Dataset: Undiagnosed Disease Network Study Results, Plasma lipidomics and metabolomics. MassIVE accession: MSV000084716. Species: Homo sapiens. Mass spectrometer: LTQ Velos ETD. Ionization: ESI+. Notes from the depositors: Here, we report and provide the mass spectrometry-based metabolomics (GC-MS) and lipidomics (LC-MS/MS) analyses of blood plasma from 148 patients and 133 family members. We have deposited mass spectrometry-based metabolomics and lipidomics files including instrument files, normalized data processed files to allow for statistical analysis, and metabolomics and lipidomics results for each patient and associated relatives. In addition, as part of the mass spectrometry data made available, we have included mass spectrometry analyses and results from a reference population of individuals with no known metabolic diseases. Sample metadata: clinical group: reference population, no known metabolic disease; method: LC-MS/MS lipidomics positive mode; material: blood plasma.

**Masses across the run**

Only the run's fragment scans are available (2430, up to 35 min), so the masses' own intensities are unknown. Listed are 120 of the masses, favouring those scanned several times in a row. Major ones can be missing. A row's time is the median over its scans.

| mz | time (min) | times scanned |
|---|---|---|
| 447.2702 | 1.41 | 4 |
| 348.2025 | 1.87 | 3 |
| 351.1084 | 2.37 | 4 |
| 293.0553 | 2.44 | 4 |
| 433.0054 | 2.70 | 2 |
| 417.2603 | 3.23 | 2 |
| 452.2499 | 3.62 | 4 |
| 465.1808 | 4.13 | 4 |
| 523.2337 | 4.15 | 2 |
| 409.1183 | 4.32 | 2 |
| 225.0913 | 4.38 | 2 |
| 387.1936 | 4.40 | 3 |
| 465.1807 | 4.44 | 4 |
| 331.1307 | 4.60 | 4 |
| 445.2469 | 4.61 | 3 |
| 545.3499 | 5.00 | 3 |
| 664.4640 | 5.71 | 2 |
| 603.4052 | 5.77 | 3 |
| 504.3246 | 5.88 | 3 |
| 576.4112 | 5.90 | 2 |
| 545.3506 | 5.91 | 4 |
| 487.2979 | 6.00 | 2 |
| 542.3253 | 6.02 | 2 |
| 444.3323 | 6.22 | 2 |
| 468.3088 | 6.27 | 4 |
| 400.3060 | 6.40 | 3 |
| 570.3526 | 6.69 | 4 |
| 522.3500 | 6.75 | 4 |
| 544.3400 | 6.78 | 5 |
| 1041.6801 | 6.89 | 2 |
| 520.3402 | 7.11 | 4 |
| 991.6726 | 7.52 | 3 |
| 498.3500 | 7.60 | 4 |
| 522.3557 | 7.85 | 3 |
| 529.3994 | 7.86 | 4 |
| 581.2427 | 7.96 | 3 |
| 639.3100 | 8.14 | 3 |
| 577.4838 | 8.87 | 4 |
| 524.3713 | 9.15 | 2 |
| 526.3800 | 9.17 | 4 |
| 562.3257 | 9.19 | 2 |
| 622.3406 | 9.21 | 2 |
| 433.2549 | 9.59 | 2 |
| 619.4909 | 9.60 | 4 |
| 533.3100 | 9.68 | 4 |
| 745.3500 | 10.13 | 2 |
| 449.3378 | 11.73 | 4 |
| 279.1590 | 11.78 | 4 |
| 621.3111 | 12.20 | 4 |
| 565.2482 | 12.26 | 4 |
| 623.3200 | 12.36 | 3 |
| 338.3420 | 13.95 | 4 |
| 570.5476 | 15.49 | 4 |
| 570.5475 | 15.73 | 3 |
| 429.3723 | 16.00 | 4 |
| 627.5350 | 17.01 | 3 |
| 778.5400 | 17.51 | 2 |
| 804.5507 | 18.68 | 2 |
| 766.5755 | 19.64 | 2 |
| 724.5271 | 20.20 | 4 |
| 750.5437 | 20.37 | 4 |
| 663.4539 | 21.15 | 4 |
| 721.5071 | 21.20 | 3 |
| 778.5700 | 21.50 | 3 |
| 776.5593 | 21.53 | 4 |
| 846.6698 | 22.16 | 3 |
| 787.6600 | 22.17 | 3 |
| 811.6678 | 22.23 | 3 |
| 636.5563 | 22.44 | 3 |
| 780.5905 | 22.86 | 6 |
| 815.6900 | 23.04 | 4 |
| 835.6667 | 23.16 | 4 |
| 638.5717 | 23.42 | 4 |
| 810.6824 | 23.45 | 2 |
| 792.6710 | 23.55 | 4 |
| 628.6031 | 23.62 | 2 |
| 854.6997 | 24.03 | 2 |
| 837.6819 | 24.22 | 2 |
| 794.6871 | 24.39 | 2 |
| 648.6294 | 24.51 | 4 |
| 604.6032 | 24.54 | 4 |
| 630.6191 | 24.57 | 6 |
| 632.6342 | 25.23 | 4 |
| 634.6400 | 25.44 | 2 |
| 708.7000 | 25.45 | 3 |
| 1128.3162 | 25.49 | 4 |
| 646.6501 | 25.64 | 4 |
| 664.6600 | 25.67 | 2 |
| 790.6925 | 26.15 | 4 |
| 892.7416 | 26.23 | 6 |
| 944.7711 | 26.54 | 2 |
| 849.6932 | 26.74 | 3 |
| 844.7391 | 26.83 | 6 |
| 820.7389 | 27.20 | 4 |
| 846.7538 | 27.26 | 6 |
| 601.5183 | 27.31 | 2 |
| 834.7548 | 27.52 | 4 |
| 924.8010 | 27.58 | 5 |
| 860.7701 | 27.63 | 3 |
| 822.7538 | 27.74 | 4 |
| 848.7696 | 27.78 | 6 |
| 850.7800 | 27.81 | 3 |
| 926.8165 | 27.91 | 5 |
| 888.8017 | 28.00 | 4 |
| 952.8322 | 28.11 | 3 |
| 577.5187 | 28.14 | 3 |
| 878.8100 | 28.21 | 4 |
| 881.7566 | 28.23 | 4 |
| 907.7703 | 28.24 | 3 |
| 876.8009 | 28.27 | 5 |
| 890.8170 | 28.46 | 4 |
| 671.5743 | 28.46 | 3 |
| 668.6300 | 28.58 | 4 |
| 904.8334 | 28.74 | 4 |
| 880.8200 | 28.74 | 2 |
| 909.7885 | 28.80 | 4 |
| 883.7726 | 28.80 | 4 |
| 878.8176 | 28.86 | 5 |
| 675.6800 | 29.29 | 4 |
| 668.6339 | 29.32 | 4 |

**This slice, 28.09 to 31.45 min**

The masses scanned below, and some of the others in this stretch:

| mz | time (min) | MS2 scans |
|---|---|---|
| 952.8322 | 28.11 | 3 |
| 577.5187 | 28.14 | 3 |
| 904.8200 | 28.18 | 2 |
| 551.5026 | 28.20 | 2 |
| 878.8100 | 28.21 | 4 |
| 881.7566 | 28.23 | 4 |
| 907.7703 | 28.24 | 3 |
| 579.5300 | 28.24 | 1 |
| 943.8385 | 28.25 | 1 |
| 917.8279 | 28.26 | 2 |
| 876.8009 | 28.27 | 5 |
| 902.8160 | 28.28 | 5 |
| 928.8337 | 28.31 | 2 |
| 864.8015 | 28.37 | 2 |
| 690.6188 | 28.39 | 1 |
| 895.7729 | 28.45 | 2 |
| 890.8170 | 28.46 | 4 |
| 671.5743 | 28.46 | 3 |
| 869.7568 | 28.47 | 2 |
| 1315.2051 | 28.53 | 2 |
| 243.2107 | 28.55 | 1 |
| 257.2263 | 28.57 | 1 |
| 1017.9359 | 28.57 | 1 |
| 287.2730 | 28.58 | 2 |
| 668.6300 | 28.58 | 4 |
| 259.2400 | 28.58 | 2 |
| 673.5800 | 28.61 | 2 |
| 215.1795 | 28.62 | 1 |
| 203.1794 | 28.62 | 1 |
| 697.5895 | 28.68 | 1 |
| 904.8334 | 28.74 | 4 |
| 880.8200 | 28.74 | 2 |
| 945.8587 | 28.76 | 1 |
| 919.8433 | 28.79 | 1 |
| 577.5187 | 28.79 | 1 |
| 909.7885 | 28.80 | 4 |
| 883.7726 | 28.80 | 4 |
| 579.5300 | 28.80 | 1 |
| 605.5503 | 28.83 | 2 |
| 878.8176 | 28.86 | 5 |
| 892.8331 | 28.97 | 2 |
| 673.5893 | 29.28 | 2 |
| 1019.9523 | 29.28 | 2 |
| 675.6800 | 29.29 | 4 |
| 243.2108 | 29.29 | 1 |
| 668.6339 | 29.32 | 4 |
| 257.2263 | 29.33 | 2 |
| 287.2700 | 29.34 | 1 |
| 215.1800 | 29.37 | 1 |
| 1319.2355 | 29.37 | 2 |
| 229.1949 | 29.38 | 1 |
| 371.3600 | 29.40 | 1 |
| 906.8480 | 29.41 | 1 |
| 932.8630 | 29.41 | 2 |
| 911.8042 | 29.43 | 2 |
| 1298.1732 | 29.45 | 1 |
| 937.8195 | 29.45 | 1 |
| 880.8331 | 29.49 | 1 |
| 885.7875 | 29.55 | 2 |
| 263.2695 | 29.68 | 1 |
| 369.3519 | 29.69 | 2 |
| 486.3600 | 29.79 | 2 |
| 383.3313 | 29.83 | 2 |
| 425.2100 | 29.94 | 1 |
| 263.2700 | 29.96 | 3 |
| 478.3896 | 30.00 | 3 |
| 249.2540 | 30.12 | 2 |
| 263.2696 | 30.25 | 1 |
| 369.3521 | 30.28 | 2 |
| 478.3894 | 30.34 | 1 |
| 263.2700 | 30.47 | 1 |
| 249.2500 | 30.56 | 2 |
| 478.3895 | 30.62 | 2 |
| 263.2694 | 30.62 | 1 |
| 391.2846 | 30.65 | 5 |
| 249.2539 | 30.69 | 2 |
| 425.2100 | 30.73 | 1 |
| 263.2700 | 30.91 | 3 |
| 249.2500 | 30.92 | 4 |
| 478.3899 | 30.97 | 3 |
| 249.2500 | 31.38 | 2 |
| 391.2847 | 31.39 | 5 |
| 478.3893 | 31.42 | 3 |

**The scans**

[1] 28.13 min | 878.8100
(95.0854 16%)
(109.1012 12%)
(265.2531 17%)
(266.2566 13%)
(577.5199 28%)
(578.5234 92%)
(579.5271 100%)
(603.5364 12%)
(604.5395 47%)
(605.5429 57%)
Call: The ion is C55H106NO6+. The selected precursor is its M+2 isotope peak.

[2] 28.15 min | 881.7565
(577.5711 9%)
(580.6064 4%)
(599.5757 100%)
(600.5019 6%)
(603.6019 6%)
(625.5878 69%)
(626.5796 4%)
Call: C55H102NaO6+; most likely C55H102O6 as [M+Na]+. No structure assigned. Class: Glycerolipids. A better scan would help confirm this.
Peak assignments: m/z 625.5878 C41H78NaO2+

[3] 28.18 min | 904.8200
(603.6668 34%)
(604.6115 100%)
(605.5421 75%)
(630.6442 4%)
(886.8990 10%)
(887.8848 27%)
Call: Ion formula probably C57H108NO6+. The selected precursor is its M+2 isotope peak.

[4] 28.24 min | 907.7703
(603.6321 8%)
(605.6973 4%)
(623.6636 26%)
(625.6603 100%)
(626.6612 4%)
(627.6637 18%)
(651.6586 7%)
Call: The ion is C57H104NaO6+. A better scan would help confirm this.

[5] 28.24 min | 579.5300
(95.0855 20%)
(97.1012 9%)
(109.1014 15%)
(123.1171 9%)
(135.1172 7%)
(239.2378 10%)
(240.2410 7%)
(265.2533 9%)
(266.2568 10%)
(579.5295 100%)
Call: Fragments with one fitting formula: 135.1172 C10H15+, 123.1171 C9H15+, 109.1014 C8H13+, 97.1012 C7H13+, 95.0855 C7H11+. No formula scored well. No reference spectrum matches.

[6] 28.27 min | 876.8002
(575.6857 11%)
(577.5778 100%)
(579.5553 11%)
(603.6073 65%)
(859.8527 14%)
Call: Appears at about the same time as scan 2, and together they fit one molecule, C55H102O6, as [M+Na]+ there and [M+NH4]+ here. The ion is then C55H106NO6+.
Peak assignments: m/z 603.6073 C41H79O2+

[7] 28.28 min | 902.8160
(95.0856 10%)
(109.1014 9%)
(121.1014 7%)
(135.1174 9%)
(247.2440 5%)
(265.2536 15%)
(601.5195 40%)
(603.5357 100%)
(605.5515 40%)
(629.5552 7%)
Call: Level 3: TG 54:3 | C57H104O6 | [M+NH4]+.
Peak assignments: m/z 95.0856 C7H11+; m/z 109.1014 C8H13+; m/z 121.1014 C9H13+; m/z 135.1174 C10H15+; m/z 265.2536 C18H33O+; m/z 601.5195 C39H69O4+; m/z 603.5357 C39H71O4+; m/z 605.5515 C39H73O4+

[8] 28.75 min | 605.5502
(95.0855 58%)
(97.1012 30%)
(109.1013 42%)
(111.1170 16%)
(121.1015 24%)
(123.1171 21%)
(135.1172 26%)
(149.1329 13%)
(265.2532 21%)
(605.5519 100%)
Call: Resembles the [M+H-H2O]+ spectrum of DG 34:1 (m/z 577.5190); the precursor differs by +C2H4. That gives C39H73O4+. The formula is firmer than the structure.
Peak assignments: m/z 95.0855 C7H11+; m/z 97.1012 C7H13+; m/z 109.1013 C8H13+; m/z 111.1170 C8H15+; m/z 121.1015 C9H13+; m/z 123.1171 C9H15+; m/z 135.1172 C10H15+; m/z 149.1329 C11H17+; m/z 265.2532 C18H33O+; m/z 605.5519 C39H73O4+ precursor

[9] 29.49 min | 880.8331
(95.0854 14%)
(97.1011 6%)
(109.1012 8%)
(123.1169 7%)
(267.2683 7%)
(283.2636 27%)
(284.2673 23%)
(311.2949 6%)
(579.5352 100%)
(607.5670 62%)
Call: Lipid: TG 52:0 (C55H106O6, [M+NH4]+). Only the total of carbons and double bonds is known.
Peak assignments: m/z 95.0854 C7H11+; m/z 97.1011 C7H13+; m/z 109.1012 C8H13+; m/z 123.1169 C9H15+; m/z 267.2683 C18H35O+; m/z 283.2636 C18H35O2+; m/z 311.2949 C20H39O2+; m/z 579.5352 C37H71O4+; m/z 607.5670 C39H75O4+

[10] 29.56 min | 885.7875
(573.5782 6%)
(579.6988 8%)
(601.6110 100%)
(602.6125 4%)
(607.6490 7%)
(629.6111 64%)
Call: Appears at about the same time as scan 9, and together they fit one molecule, C55H106O6, as [M+NH4]+ there and [M+Na]+ here. So this ion is probably C55H106NaO6+.

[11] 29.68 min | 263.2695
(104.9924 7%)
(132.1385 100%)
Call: Ion formula probably C14H35N2O2+.
Peak assignments: m/z 132.1385 C7H18NO+

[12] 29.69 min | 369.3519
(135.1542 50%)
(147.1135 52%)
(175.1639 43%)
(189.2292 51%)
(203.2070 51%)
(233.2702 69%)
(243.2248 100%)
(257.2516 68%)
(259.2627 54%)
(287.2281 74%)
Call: The ion is C27H45+. A better scan would help confirm this. Much of the strong signal is not assigned to this ion.

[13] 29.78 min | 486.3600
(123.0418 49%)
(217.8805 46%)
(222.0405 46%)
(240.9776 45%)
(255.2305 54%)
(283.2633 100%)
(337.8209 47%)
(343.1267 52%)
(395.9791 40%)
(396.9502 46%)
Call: Ion formula probably C30H48NO4+. A better scan would help confirm this.

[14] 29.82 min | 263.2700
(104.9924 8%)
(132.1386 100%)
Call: Ion formula probably C14H35N2O2+.
Peak assignments: m/z 132.1386 C7H18NO+

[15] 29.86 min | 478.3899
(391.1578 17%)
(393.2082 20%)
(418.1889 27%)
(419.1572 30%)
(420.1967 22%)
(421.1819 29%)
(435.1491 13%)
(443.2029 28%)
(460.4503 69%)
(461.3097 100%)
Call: Ion formula probably C29H52NO4+. A better scan would help confirm this.

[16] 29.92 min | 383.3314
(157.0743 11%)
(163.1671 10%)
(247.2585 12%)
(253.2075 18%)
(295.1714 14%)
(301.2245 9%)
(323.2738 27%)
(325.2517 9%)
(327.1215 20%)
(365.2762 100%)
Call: Ion formula probably C27H43O+. A better scan would help confirm this.

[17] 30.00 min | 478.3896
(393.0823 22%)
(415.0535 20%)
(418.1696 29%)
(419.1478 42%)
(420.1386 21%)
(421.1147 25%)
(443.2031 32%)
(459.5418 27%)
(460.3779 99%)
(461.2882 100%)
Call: Ion formula probably C29H52NO4+.

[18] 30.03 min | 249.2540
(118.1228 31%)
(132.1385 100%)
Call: Fragments with one fitting formula: 132.1385 C7H18NO+, 118.1228 C6H16NO+. No formula scored well. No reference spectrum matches.

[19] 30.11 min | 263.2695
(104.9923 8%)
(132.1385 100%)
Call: Ion formula probably C14H35N2O2+.
Peak assignments: m/z 132.1385 C7H18NO+

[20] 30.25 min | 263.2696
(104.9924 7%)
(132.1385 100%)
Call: Ion formula probably C14H35N2O2+.
Peak assignments: m/z 132.1385 C7H18NO+

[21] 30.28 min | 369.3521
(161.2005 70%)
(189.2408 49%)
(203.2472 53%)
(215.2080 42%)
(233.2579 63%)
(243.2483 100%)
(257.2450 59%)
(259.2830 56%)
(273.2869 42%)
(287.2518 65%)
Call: Ion formula probably C27H45+. A better scan would help confirm this. Much of the strong signal is not assigned to this ion.

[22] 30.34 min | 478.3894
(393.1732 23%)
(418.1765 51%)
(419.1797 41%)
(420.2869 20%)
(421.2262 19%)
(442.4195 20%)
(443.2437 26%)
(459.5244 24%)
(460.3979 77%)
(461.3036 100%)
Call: Ion formula probably C29H52NO4+.

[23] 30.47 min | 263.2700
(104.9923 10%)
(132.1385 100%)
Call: Ion formula probably C14H35N2O2+.
Peak assignments: m/z 132.1385 C7H18NO+

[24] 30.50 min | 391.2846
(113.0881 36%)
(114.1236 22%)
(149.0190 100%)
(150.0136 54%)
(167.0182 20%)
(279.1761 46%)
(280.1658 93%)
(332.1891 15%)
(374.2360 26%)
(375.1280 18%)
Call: Ion formula probably C24H39O4+. Much of the strong signal is not assigned to this ion.

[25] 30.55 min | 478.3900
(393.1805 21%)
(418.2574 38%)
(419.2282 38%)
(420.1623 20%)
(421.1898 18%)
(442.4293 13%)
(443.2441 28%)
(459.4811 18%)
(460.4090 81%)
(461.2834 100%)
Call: Ion formula probably C29H52NO4+. A better scan would help confirm this.

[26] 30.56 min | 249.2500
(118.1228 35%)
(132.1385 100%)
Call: No formula scored well. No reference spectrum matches.

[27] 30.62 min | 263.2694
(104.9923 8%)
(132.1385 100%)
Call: Ion formula probably C14H35N2O2+.
Peak assignments: m/z 132.1385 C7H18NO+

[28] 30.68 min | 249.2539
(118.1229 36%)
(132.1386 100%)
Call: Fragments with one fitting formula: 132.1386 C7H18NO+, 118.1229 C6H16NO+. No formula scored well. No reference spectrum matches.

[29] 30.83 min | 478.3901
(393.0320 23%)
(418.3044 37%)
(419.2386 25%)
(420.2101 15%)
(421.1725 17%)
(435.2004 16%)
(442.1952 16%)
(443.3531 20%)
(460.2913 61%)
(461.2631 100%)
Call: Ion formula probably C29H52NO4+. A better scan would help confirm this.

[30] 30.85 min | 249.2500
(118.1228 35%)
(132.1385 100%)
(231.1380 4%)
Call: No formula scored well. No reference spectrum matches.

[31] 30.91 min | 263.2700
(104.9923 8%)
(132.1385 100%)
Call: Ion formula probably C14H35N2O2+.
Peak assignments: m/z 132.1385 C7H18NO+

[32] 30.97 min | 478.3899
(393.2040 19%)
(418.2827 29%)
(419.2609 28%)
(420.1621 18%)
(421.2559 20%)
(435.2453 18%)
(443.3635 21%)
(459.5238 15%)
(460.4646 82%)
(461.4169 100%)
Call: Ion formula probably C29H52NO4+. A better scan would help confirm this.

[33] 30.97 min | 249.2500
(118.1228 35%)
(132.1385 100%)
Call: No formula scored well. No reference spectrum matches.

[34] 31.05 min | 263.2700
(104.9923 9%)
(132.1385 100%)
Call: Ion formula probably C14H35N2O2+.
Peak assignments: m/z 132.1385 C7H18NO+

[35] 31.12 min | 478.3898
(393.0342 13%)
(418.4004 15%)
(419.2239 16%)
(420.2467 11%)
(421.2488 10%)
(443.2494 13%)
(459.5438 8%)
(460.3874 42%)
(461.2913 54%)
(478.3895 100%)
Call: Ion formula probably C29H52NO4+. A better scan would help confirm this.

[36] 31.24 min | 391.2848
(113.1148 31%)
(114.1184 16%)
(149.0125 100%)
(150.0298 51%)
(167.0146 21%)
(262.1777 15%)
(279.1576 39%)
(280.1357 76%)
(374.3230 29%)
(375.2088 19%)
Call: Ion formula probably C24H39O4+. A better scan would help confirm this. Much of the strong signal is not assigned to this ion.

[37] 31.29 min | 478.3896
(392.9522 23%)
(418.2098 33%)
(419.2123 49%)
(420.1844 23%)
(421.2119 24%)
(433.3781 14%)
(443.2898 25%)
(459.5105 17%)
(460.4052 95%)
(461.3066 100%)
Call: Ion formula probably C29H52NO4+. A better scan would help confirm this.

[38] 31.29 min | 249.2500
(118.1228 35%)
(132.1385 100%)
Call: No formula scored well. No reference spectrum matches.

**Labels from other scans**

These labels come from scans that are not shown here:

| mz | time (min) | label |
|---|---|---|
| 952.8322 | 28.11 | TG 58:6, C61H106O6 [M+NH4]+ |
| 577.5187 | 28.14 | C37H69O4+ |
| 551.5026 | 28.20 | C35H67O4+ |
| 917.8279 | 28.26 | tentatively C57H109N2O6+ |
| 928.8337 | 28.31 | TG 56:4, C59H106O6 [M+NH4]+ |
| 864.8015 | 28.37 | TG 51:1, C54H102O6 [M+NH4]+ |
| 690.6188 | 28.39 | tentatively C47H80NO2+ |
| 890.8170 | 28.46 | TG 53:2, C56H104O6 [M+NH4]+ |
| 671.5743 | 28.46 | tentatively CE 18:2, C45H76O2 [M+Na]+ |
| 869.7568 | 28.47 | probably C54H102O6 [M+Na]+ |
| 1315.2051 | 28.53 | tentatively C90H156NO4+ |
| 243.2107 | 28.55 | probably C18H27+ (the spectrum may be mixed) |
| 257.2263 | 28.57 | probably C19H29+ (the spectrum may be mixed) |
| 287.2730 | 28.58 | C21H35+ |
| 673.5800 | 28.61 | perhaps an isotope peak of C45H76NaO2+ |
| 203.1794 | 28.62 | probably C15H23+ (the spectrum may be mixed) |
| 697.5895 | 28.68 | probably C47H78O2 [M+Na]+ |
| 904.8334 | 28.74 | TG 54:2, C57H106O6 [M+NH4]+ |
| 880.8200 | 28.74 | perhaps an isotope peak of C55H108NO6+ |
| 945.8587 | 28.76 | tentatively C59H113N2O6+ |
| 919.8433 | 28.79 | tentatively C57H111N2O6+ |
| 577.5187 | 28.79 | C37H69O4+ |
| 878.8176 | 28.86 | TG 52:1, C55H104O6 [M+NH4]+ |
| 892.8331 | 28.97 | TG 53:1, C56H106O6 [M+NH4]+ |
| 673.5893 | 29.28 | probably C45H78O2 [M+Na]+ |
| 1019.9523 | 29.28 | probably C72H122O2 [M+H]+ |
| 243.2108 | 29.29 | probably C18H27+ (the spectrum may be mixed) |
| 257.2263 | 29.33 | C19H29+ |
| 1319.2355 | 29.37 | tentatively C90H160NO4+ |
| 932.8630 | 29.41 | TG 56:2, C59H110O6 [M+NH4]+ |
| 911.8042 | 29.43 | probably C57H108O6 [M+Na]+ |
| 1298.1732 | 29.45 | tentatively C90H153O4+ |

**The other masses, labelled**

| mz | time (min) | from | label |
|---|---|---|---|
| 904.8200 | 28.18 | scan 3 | perhaps an isotope peak of C57H108NO6+ |
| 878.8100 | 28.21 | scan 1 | perhaps an isotope peak of C55H106NO6+ |
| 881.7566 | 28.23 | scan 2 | probably C55H102O6 [M+Na]+ |
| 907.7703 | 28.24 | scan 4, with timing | probably [M+Na]+ of the molecule that gives 902.8160 (TG 54:3) |
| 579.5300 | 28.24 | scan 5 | unlabelled |
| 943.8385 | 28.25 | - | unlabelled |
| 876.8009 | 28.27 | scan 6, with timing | probably [M+NH4]+ of the molecule that gives 881.7566 (C55H102O6) |
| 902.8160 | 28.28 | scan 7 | TG 54:3, C57H104O6 [M+NH4]+ |
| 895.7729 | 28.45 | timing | probably [M+Na]+ of the molecule that gives 890.8170 (TG 53:2) |
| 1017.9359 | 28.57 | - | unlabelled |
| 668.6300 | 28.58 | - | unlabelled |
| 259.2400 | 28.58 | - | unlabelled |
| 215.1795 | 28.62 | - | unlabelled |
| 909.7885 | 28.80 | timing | probably [M+Na]+ of the molecule that gives 904.8334 (TG 54:2) |
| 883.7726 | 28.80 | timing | probably [M+Na]+ of the molecule that gives 878.8176 (TG 52:1) |
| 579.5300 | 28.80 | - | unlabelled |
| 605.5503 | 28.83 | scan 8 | C39H73O4+ |
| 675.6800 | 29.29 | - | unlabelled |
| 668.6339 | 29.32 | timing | probably [M+NH4]+ of the molecule that gives 673.5893 (C45H78O2) |
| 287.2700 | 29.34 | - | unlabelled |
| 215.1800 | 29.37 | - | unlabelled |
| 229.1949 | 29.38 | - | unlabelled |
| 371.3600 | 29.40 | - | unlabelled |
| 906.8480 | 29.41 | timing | probably [M+NH4]+ of the molecule that gives 911.8042 (C57H108O6) |
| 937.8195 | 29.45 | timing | probably [M+Na]+ of the molecule that gives 932.8630 (TG 56:2) |
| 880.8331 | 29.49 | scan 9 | TG 52:0, C55H106O6 [M+NH4]+ |
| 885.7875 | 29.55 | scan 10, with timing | probably [M+Na]+ of the molecule that gives 880.8331 (TG 52:0) |
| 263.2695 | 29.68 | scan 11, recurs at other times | tentatively C14H35N2O2+ (perhaps background, or a peak's tail) |
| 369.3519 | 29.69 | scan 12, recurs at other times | probably C27H45+ (the spectrum may be mixed) (perhaps background, or a peak's tail) |
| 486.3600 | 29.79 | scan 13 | tentatively C30H48NO4+ |
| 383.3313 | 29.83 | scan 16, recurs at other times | tentatively C27H43O+ (perhaps background, or a peak's tail) |
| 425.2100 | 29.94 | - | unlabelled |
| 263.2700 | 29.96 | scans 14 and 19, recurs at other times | tentatively C14H35N2O2+ (perhaps background, or a peak's tail) |
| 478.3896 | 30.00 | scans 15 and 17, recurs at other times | tentatively C29H52NO4+ (perhaps background, or a peak's tail) |
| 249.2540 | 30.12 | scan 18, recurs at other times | unlabelled (perhaps background, or a peak's tail) |
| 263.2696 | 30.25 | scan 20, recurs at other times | tentatively C14H35N2O2+ (perhaps background, or a peak's tail) |
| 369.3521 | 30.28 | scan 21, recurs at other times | tentatively C27H45+ (the spectrum may be mixed) (perhaps background, or a peak's tail) |
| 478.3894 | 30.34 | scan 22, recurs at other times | tentatively C29H52NO4+ (perhaps background, or a peak's tail) |
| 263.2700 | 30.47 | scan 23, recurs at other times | tentatively C14H35N2O2+ (perhaps background, or a peak's tail) |
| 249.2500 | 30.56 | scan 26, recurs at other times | unlabelled (perhaps background, or a peak's tail) |
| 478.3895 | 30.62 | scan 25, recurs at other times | tentatively C29H52NO4+ (perhaps background, or a peak's tail) |
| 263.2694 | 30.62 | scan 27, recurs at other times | tentatively C14H35N2O2+ (perhaps background, or a peak's tail) |
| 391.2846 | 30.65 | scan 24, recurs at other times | tentatively C24H39O4+ (the spectrum may be mixed) (perhaps background, or a peak's tail) |
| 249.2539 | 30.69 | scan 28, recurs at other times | unlabelled (perhaps background, or a peak's tail) |
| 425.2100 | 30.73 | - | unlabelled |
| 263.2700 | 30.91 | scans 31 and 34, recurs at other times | tentatively C14H35N2O2+ (perhaps background, or a peak's tail) |
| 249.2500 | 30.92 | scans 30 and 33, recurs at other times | unlabelled (perhaps background, or a peak's tail) |
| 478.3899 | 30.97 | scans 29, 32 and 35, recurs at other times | tentatively C29H52NO4+ (perhaps background, or a peak's tail) |
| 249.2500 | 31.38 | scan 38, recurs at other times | unlabelled (perhaps background, or a peak's tail) |
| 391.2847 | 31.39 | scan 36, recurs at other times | tentatively C24H39O4+ (the spectrum may be mixed) (perhaps background, or a peak's tail) |
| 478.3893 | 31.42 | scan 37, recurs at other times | tentatively C29H52NO4+ (perhaps background, or a peak's tail) |

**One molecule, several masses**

- At 28.23 min, 2 masses probably come from one molecule, C55H102O6: 881.7566 [M+Na]+ and 876.8009 [M+NH4]+.
- At 28.28 min, 2 masses probably come from one molecule, TG 54:3 (C57H104O6): 902.8160 [M+NH4]+ and 907.7703 [M+Na]+.
- At 28.46 min, 2 masses probably come from one molecule, TG 53:2 (C56H104O6): 890.8170 [M+NH4]+ and 895.7729 [M+Na]+.
- At 28.74 min, 2 masses probably come from one molecule, TG 54:2 (C57H106O6): 904.8334 [M+NH4]+ and 909.7885 [M+Na]+.
- At 28.86 min, 2 masses probably come from one molecule, TG 52:1 (C55H104O6): 878.8176 [M+NH4]+ and 883.7726 [M+Na]+.
- At 29.28 min, 2 masses probably come from one molecule, C45H78O2: 673.5893 [M+Na]+ and 668.6339 [M+NH4]+.
- At 29.41 min, 2 masses probably come from one molecule, TG 56:2 (C59H110O6): 932.8630 [M+NH4]+ and 937.8195 [M+Na]+.
- At 29.43 min, 2 masses probably come from one molecule, C57H108O6: 911.8042 [M+Na]+ and 906.8480 [M+NH4]+.
- At 29.49 min, 2 masses probably come from one molecule, TG 52:0 (C55H106O6): 880.8331 [M+NH4]+ and 885.7875 [M+Na]+.